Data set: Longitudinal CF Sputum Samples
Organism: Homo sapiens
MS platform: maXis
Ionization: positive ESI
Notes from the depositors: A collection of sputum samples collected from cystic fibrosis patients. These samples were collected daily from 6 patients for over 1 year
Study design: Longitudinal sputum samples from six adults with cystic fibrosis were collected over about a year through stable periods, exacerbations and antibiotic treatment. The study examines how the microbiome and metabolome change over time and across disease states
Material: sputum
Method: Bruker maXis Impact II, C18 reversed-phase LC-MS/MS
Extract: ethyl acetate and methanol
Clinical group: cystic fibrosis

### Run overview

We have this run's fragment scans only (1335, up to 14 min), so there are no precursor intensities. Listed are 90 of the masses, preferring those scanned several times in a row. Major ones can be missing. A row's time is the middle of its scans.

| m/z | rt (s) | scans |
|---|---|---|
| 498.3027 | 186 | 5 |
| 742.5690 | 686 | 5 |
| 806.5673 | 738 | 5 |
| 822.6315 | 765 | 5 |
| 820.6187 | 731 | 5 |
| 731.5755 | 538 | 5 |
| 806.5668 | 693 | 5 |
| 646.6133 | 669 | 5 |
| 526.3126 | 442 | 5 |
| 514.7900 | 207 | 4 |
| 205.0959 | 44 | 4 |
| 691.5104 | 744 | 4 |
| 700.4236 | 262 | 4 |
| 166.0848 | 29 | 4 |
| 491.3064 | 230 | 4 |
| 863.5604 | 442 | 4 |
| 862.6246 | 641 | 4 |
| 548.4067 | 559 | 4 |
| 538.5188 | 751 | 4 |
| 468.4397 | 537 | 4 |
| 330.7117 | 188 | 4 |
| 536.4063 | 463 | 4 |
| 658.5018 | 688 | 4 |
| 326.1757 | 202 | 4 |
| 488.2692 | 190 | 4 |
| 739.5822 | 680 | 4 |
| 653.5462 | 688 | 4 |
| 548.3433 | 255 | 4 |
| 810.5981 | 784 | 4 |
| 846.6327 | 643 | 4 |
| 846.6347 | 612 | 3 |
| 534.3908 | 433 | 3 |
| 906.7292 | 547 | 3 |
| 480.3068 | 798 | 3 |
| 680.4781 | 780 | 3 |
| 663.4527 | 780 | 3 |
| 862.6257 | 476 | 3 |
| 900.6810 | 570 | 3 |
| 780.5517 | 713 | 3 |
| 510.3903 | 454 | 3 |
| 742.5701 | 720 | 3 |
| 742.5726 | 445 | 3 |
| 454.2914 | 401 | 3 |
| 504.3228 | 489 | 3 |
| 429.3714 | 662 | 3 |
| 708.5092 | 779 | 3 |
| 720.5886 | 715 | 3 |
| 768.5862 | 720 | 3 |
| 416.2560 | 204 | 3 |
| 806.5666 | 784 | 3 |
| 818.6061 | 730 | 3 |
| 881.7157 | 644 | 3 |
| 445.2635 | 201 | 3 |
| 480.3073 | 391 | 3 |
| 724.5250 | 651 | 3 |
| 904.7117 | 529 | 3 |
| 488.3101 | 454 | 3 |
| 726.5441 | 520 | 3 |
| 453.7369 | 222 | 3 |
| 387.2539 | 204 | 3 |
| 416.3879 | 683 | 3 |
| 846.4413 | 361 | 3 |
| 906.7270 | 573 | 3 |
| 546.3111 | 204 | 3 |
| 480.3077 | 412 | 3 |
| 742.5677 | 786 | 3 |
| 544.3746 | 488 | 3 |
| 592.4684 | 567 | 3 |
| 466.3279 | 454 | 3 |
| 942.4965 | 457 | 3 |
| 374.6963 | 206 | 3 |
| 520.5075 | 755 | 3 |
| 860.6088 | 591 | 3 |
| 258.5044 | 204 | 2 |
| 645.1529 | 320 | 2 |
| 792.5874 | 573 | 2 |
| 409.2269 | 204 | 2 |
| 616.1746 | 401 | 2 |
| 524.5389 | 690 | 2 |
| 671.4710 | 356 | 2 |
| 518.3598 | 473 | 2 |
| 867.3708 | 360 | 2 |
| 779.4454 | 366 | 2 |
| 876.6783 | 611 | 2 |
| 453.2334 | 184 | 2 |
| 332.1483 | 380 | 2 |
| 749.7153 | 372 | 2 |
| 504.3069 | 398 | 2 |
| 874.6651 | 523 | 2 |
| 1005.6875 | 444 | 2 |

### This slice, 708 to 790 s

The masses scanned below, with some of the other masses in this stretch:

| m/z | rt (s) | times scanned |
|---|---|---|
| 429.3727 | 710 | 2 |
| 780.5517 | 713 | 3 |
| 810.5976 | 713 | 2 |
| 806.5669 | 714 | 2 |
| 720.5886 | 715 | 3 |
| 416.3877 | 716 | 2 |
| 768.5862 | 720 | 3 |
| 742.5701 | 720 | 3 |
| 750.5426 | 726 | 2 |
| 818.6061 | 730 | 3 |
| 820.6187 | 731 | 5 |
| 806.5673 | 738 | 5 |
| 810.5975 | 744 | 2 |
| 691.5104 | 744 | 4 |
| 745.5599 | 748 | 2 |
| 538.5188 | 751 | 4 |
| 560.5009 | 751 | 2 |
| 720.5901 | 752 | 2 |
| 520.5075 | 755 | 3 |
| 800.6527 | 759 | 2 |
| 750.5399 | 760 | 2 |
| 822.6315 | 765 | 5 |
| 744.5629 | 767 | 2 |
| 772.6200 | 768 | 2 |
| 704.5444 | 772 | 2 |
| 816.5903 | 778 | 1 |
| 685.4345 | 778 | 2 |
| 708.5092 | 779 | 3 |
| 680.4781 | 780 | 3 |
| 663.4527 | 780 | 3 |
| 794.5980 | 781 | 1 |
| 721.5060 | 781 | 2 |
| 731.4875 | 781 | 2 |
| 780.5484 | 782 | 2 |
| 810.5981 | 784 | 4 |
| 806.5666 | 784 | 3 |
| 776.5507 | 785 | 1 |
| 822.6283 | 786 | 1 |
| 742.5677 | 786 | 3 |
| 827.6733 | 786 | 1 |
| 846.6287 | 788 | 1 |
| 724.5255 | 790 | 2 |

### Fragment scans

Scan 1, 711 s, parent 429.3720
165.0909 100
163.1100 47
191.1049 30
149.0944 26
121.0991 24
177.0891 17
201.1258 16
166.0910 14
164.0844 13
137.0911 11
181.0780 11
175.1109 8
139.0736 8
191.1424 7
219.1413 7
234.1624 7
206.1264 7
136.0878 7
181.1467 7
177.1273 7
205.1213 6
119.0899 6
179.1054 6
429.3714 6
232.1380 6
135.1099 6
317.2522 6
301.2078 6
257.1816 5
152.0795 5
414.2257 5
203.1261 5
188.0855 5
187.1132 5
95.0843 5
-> Ion formula C29H49O2+; adduct and structure open. Estimated probability 0.98. Class: Prenol lipids.
Structure candidates for C29H48O2 [M+H]+, most likely first:
  Cc1c(C)c2c(c(C)c1O)CCC(C)(C=CCC(C)CCCC(C)CCCC(C)C)O2: 26%
  other: 74%
Annotated peaks:
  m/z 95.0843 C7H11+
  m/z 121.0991 C9H13+
  m/z 139.0736 C8H11O2+
  m/z 149.0944 C10H13O+
  m/z 163.1100 C11H15O+
  m/z 175.1109 C12H15O+
  m/z 177.0891 C11H13O2+
  m/z 179.1054 C11H15O2+
  m/z 191.1049 C12H15O2+
  m/z 191.1424 C13H19O+
  m/z 201.1258 C14H17O+
  m/z 205.1213 C13H17O2+
  m/z 429.3714 C29H49O2+ (precursor)

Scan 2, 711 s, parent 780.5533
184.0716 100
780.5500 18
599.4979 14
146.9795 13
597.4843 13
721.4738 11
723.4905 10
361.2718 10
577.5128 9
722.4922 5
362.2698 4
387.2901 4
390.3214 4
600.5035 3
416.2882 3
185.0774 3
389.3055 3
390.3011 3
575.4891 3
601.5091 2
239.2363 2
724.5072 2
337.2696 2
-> Ion formula probably C42H80NNaO8P+. Estimated probability 0.62.
Annotated peaks:
  m/z 146.9795 C2H5NaO4P+
  m/z 361.2718 C23H37O3+
  m/z 721.4738 C39H71NaO8P+ (loss of C3H9N)
  m/z 723.4905 C39H73NaO8P+ (loss of C3H7N)
  m/z 780.5500 C42H80NNaO8P+ (precursor)

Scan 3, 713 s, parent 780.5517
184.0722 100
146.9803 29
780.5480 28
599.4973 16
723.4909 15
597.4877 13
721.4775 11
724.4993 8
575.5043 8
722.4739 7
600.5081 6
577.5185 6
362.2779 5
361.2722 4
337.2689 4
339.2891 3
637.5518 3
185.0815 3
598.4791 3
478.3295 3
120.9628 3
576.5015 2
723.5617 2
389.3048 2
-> Ion formula probably C42H80NNaO8P+. Estimated probability 0.62. Class: Glycerophospholipids.
Annotated peaks:
  m/z 146.9803 C2H5NaO4P+
  m/z 361.2722 C23H37O3+
  m/z 723.4909 C39H73NaO8P+ (loss of C3H7N)
  m/z 780.5480 C42H80NNaO8P+ (precursor)

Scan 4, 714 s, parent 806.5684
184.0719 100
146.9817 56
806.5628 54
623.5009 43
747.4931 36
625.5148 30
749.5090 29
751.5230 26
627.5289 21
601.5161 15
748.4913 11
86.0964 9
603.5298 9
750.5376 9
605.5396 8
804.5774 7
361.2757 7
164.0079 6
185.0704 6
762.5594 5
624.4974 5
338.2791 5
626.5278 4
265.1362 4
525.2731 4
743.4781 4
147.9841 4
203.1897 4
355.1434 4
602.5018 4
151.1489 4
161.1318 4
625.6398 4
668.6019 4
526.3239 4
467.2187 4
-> Likely formula C46H80NO8P ([M+H]+, ion C46H81NO8P+). Estimated probability 0.88. Class: Glycerophospholipids.
Annotated peaks:
  m/z 86.0964 C5H12N+
  m/z 146.9817 C4H4O4P+
  m/z 184.0719 C5H15NO4P+
  m/z 603.5298 C39H71O4+
  m/z 627.5289 C41H71O4+ (loss of C5H10NO4P)
  m/z 747.4931 C43H72O8P+ (loss of C3H9N)
  m/z 748.4913 C43H73O8P+•
  m/z 749.5090 C43H74O8P+ (loss of C3H7N)
  m/z 750.5376 C43H77NO7P+ (loss of C3H4O)
  m/z 751.5230 C43H76O8P+ (loss of C3H5N)
  m/z 806.5628 C46H81NO8P+ (precursor)

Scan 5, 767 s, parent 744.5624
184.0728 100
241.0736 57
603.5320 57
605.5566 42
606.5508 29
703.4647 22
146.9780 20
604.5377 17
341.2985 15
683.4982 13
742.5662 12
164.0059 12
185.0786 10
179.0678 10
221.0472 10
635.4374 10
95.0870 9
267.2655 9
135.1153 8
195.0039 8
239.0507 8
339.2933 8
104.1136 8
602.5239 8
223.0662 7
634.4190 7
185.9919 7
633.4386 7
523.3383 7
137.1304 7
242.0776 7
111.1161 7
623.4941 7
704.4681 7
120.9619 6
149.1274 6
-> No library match. No confident formula. Low-mass fragments fit 135.1153 C10H15+, 111.1161 C8H15+.

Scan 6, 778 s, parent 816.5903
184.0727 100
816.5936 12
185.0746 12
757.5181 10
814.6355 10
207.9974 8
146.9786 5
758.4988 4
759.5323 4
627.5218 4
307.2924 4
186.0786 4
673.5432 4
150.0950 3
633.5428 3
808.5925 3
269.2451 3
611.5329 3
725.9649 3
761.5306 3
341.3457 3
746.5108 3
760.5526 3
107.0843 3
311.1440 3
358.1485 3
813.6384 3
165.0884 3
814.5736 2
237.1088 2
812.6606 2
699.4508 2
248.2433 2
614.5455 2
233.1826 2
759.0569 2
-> A weak lead: PC O-40:7;O, C48H84NO8P, [M+H-H2O]+. Estimated probability 0.58.
Annotated peaks:
  m/z 207.9974 C5H7NO6P+

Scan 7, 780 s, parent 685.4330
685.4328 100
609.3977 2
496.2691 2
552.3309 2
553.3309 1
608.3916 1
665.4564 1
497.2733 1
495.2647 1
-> Tentatively Tris(2,4-di-tert-butylphenyl)phosphate, CC(C)(C)c1ccc(OP(=O)(Oc2ccc(C(C)(C)C)cc2C(C)(C)C)Oc2ccc(C(C)(C)C)cc2C(C)(C)C)c(C(C)(C)C)c1 or a related isomer (C42H63O4P, [M+Na]+). This ion alone may not settle the call. Estimated probability 0.66.
Annotated peaks:
  m/z 495.2647 C30H40O4P+ (loss of C12H23Na)
  m/z 685.4328 C42H63NaO4P+ (precursor)

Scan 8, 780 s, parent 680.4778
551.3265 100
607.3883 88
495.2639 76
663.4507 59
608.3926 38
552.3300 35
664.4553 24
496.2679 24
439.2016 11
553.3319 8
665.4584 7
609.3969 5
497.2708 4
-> Appears at about the same time as scan 7, and the two masses fit one molecule, C42H63O4P, as [M+Na]+ there and [M+NH4]+ here. Tentatively Tris(2,4-di-tert-butylphenyl)phosphate, CC(C)(C)c1ccc(OP(=O)(Oc2ccc(C(C)(C)C)cc2C(C)(C)C)Oc2ccc(C(C)(C)C)cc2C(C)(C)C)c(C(C)(C)C)c1 (C42H63O4P, [M+NH4]+). Estimated probability 0.63. Class: Organic phosphoric acids and derivatives.
Structure candidates for C42H63O4P [M+NH4]+, most likely first:
  Tris(2,4-di-tert-butylphenyl)phosphate, CC(C)(C)c1ccc(OP(=O)(Oc2ccc(C(C)(C)C)cc2C(C)(C)C)Oc2ccc(C(C)(C)C)cc2C(C)(C)C)c(C(C)(C)C)c1: 63%
  other: 37%
Annotated peaks:
  m/z 439.2016 C26H32O4P+
  m/z 495.2639 C30H40O4P+ (loss of C12H27N)
  m/z 551.3265 C34H48O4P+ (loss of C8H19N)
  m/z 607.3883 C38H56O4P+ (loss of C4H11N)
  m/z 663.4507 C42H64O4P+ (loss of NH3)

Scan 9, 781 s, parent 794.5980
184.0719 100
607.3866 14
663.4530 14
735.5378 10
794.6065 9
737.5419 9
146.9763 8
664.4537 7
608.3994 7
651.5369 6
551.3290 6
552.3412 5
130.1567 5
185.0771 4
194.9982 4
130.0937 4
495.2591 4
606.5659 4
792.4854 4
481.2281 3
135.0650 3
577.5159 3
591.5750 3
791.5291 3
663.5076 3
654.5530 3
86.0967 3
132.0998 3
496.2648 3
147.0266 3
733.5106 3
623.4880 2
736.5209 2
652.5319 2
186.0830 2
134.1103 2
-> Likely formula C46H84NO7P ([M+H]+, ion C46H85NO7P+). This scan alone may not settle the call. Estimated probability 0.87.
Annotated peaks:
  m/z 130.1567 C8H20N+
  m/z 184.0719 C5H15NO4P+
  m/z 552.3412 C30H51NO6P+
  m/z 608.3994 C34H59NO6P+ (loss of C12H26O)
  m/z 663.4530 C38H66NO6P+•
  m/z 737.5419 C43H78O7P+ (loss of C3H7N)
  m/z 794.6065 C46H85NO7P+ (precursor)

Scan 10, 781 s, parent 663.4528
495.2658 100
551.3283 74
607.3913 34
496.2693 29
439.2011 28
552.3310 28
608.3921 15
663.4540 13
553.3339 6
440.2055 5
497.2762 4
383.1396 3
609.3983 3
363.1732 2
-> Comes out with scan 7, and together they fit one molecule, C42H63O4P, as [M+Na]+ there and [M+H]+ here. That would make the ion C42H64O4P+.

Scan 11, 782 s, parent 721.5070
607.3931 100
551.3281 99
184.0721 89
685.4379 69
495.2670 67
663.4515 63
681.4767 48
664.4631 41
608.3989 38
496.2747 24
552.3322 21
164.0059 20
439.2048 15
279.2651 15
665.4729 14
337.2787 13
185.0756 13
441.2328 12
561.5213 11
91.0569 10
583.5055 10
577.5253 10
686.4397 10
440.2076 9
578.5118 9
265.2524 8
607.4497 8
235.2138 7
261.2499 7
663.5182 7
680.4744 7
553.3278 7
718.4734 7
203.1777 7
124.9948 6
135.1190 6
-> Ion formula probably C44H70N2O4P+. This ion alone may not settle the call. Estimated probability 0.79.
Annotated peaks:
  m/z 184.0721 C5H15NO4P+
  m/z 203.1777 C15H23+
  m/z 235.2138 C15H27N2+
  m/z 279.2651 C19H35O+
  m/z 561.5213 C40H67N+•
  m/z 577.5253 C41H69O+ (loss of C3HN2O3P)
  m/z 607.3931 C37H56N2O3P+ (loss of C7H14O)
  m/z 663.4515 C42H64O4P+ (loss of C2H6N2)
  m/z 664.4631 C41H65N2O3P+•
  m/z 665.4729 C41H66N2O3P+ (loss of C3H4O)
  m/z 680.4744 C42H67NO4P+ (loss of C2H3N)
  m/z 681.4767 C42H68NO4P+•

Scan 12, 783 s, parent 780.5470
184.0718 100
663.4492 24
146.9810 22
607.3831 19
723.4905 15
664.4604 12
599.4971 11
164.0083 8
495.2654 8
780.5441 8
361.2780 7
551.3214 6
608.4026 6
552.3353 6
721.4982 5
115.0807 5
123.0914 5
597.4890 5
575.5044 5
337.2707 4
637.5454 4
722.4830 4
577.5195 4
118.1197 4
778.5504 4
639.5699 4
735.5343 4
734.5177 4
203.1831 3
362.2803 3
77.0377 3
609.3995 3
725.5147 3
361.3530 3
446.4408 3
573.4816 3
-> Probably PC 36:5, C44H78NO8P, as [M+H]+. Estimated probability 0.71.
Annotated peaks:
  m/z 164.0083 C4H7NO4P+
  m/z 184.0718 C5H15NO4P+
  m/z 337.2707 C21H37O3+
  m/z 599.4971 C39H67O4+ (loss of C5H12NO4P)
  m/z 608.4026 C34H59NO6P+ (loss of C10H20O2)
  m/z 663.4492 C42H64O4P+
  m/z 664.4604 C38H67NO6P+ (loss of C6H12O2)
  m/z 723.4905 C41H72O8P+ (loss of C3H7N)
  m/z 780.5441 C44H79NO8P+ (precursor)

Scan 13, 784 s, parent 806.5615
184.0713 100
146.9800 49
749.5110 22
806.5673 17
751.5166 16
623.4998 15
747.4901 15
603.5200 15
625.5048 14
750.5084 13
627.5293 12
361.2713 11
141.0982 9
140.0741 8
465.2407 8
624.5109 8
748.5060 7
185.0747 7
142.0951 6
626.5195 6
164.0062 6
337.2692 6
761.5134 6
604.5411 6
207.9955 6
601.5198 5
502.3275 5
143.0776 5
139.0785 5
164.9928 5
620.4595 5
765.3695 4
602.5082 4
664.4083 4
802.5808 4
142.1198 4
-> A weak lead: PC 38:6, C46H80NO8P, [M+H]+. Estimated probability 0.58.
Annotated peaks:
  m/z 164.9928 C4H6O5P+
  m/z 184.0713 C5H15NO4P+
  m/z 337.2692 C21H37O3+
  m/z 361.2713 C23H37O3+
  m/z 502.3275 C26H49NO6P+
  m/z 602.5082 C38H68NO4+
  m/z 620.4595 C33H67NO7P+ (loss of C13H14O)
  m/z 627.5293 C41H71O4+ (loss of C5H10NO4P)
  m/z 747.4901 C43H72O8P+ (loss of C3H9N)
  m/z 750.5084 C43H75O8P+•
  m/z 751.5166 C43H76O8P+ (loss of C3H5N)
  m/z 806.5673 C46H81NO8P+ (precursor)

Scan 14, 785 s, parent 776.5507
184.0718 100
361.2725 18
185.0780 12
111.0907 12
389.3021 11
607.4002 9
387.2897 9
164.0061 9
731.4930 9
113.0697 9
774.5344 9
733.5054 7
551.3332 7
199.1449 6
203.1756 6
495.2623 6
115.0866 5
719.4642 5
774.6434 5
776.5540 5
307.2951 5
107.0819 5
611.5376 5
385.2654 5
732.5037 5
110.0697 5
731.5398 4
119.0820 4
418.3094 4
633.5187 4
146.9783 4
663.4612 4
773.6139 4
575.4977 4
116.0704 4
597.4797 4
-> Ion formula probably C45H79NO7P+.
Annotated peaks:
  m/z 184.0718 C5H15NO4P+
  m/z 199.1449 C15H19+
  m/z 307.2951 C21H39O+
  m/z 385.2654 C18H42O6P+
  m/z 389.3021 C25H41O3+
  m/z 731.4930 C43H72O7P+ (loss of C2H7N)
  m/z 733.5054 C43H74O7P+ (loss of C2H5N)
  m/z 776.5540 C45H79NO7P+ (precursor)

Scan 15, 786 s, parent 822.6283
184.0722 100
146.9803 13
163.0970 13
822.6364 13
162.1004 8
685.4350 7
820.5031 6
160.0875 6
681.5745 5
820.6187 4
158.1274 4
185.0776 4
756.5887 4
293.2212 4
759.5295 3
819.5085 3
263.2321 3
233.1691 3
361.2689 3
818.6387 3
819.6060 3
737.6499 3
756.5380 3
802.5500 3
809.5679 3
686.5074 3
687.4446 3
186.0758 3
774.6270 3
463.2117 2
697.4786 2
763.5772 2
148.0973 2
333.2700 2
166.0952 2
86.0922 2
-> Probably PC O-40:5, C48H88NO7P, as [M+H]+. This scan alone may not settle the call. Estimated probability 0.80.
Annotated peaks:
  m/z 163.0970 C10H13NO+•
  m/z 184.0722 C5H15NO4P+
  m/z 822.6364 C48H89NO7P+ (precursor)

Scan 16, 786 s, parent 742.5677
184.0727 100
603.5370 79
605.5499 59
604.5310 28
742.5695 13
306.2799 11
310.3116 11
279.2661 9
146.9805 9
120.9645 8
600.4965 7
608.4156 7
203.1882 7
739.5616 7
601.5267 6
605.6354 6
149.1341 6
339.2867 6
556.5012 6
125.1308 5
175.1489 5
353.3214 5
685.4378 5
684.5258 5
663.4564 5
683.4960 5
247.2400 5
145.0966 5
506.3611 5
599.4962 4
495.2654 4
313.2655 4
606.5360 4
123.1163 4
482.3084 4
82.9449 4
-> Ion formula C42H81NO7P+; adduct and structure open. This scan alone may not settle the call.

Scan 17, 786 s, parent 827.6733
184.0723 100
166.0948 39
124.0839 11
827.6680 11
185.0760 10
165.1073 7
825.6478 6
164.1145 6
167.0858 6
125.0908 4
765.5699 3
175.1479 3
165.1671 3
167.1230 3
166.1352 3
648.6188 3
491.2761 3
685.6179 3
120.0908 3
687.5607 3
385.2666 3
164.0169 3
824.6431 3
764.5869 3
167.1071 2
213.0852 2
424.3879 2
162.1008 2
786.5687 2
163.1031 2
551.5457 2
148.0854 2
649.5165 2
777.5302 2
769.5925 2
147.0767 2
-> A weak lead: PC O-40:3, C48H92NO7P, [M+H]+. The selected precursor is its M+1 isotope peak. Estimated probability 0.61.

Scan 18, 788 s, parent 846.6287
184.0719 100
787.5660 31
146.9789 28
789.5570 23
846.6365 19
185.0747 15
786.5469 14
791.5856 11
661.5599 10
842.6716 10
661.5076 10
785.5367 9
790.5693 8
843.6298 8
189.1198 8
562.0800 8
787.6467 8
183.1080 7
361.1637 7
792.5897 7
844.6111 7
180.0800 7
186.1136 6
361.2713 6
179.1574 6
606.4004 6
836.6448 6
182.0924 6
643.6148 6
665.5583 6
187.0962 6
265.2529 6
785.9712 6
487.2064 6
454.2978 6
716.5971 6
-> A weak lead: PC O-42:7, C50H88NO7P, [M+H]+. This scan alone may not settle the call. Estimated probability 0.59.
Annotated peaks:
  m/z 180.0800 C13H10N+
  m/z 182.0924 C6H17NO3P+
  m/z 184.0719 C5H15NO4P+
  m/z 361.2713 C23H37O3+
  m/z 661.5076 C37H74O7P+ (loss of C13H15N)
  m/z 786.5469 C47H79O7P+•
  m/z 789.5570 C46H80NO7P+•
  m/z 790.5693 C46H81NO7P+ (loss of C4H8)
  m/z 791.5856 C47H84O7P+ (loss of C3H5N)
  m/z 846.6365 C50H89NO7P+ (precursor)

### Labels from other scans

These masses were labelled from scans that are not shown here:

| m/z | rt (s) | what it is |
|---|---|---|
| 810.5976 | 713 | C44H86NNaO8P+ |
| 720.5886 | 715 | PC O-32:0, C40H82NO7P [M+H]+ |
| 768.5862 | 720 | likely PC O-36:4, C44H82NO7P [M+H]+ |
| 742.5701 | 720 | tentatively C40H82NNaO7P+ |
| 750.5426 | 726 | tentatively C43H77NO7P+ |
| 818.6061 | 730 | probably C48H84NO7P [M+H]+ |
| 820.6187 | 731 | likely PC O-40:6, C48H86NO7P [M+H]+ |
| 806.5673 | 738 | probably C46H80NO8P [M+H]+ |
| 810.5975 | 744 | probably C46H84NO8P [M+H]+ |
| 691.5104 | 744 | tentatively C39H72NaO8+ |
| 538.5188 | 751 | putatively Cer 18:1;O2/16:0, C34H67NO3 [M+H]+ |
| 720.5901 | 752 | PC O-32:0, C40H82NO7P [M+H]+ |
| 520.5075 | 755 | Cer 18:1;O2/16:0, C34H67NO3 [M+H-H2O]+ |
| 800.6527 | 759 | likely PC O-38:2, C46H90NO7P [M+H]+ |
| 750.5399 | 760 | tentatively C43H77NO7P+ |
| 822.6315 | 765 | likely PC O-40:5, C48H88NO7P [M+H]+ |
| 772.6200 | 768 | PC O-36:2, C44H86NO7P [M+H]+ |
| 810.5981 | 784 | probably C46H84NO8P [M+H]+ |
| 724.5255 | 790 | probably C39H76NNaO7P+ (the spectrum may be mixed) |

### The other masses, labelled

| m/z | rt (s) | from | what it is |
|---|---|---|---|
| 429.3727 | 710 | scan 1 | C29H49O2+ |
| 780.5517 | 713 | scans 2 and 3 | tentatively C42H80NNaO8P+ |
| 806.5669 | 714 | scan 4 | probably C46H80NO8P [M+H]+ |
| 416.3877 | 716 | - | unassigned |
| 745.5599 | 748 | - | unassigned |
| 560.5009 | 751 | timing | probably [M+Na]+ of the molecule that gives 538.5188 (putatively Cer 18:1;O2/16:0) |
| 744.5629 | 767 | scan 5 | unassigned |
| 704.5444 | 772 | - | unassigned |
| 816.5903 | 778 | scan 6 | tentatively PC O-40:7;O, C48H84NO8P [M+H-H2O]+ |
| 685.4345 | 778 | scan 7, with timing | probably [M+Na]+ of the molecule that gives 680.4781 (tentatively Tris(2,4-di-tert-butylphenyl)phosphate), usually a lab contaminant |
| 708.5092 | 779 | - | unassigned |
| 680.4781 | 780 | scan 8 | tentatively Tris(2,4-di-tert-butylphenyl)phosphate, C42H63O4P [M+NH4]+, usually a lab contaminant |
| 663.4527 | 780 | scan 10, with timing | probably [M+H]+ of the molecule that gives 680.4781 (tentatively Tris(2,4-di-tert-butylphenyl)phosphate), usually a lab contaminant |
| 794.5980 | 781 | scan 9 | probably C46H84NO7P [M+H]+ |
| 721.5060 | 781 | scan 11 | tentatively C44H70N2O4P+ |
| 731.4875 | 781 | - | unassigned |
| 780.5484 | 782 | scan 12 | likely PC 36:5, C44H78NO8P [M+H]+ |
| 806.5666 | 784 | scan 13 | tentatively PC 38:6, C46H80NO8P [M+H]+ |
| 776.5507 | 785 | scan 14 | tentatively C45H79NO7P+ |
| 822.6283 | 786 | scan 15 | likely PC O-40:5, C48H88NO7P [M+H]+ |
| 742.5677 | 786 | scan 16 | probably C42H81NO7P+ |
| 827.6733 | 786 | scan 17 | perhaps an isotope peak of C48H93NO7P+ |
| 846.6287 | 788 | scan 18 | tentatively PC O-42:7, C50H88NO7P [M+H]+ |

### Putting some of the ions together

- At 751 s, 2 masses probably come from one molecule, putatively Cer 18:1;O2/16:0 (C34H67NO3): 538.5188 [M+H]+ and 560.5009 [M+Na]+.
- At 780 s, 3 masses probably come from one molecule, tentatively Tris(2,4-di-tert-butylphenyl)phosphate (C42H63O4P), usually a lab contaminant: 680.4781 [M+NH4]+, 663.4527 [M+H]+ and 685.4345 [M+Na]+.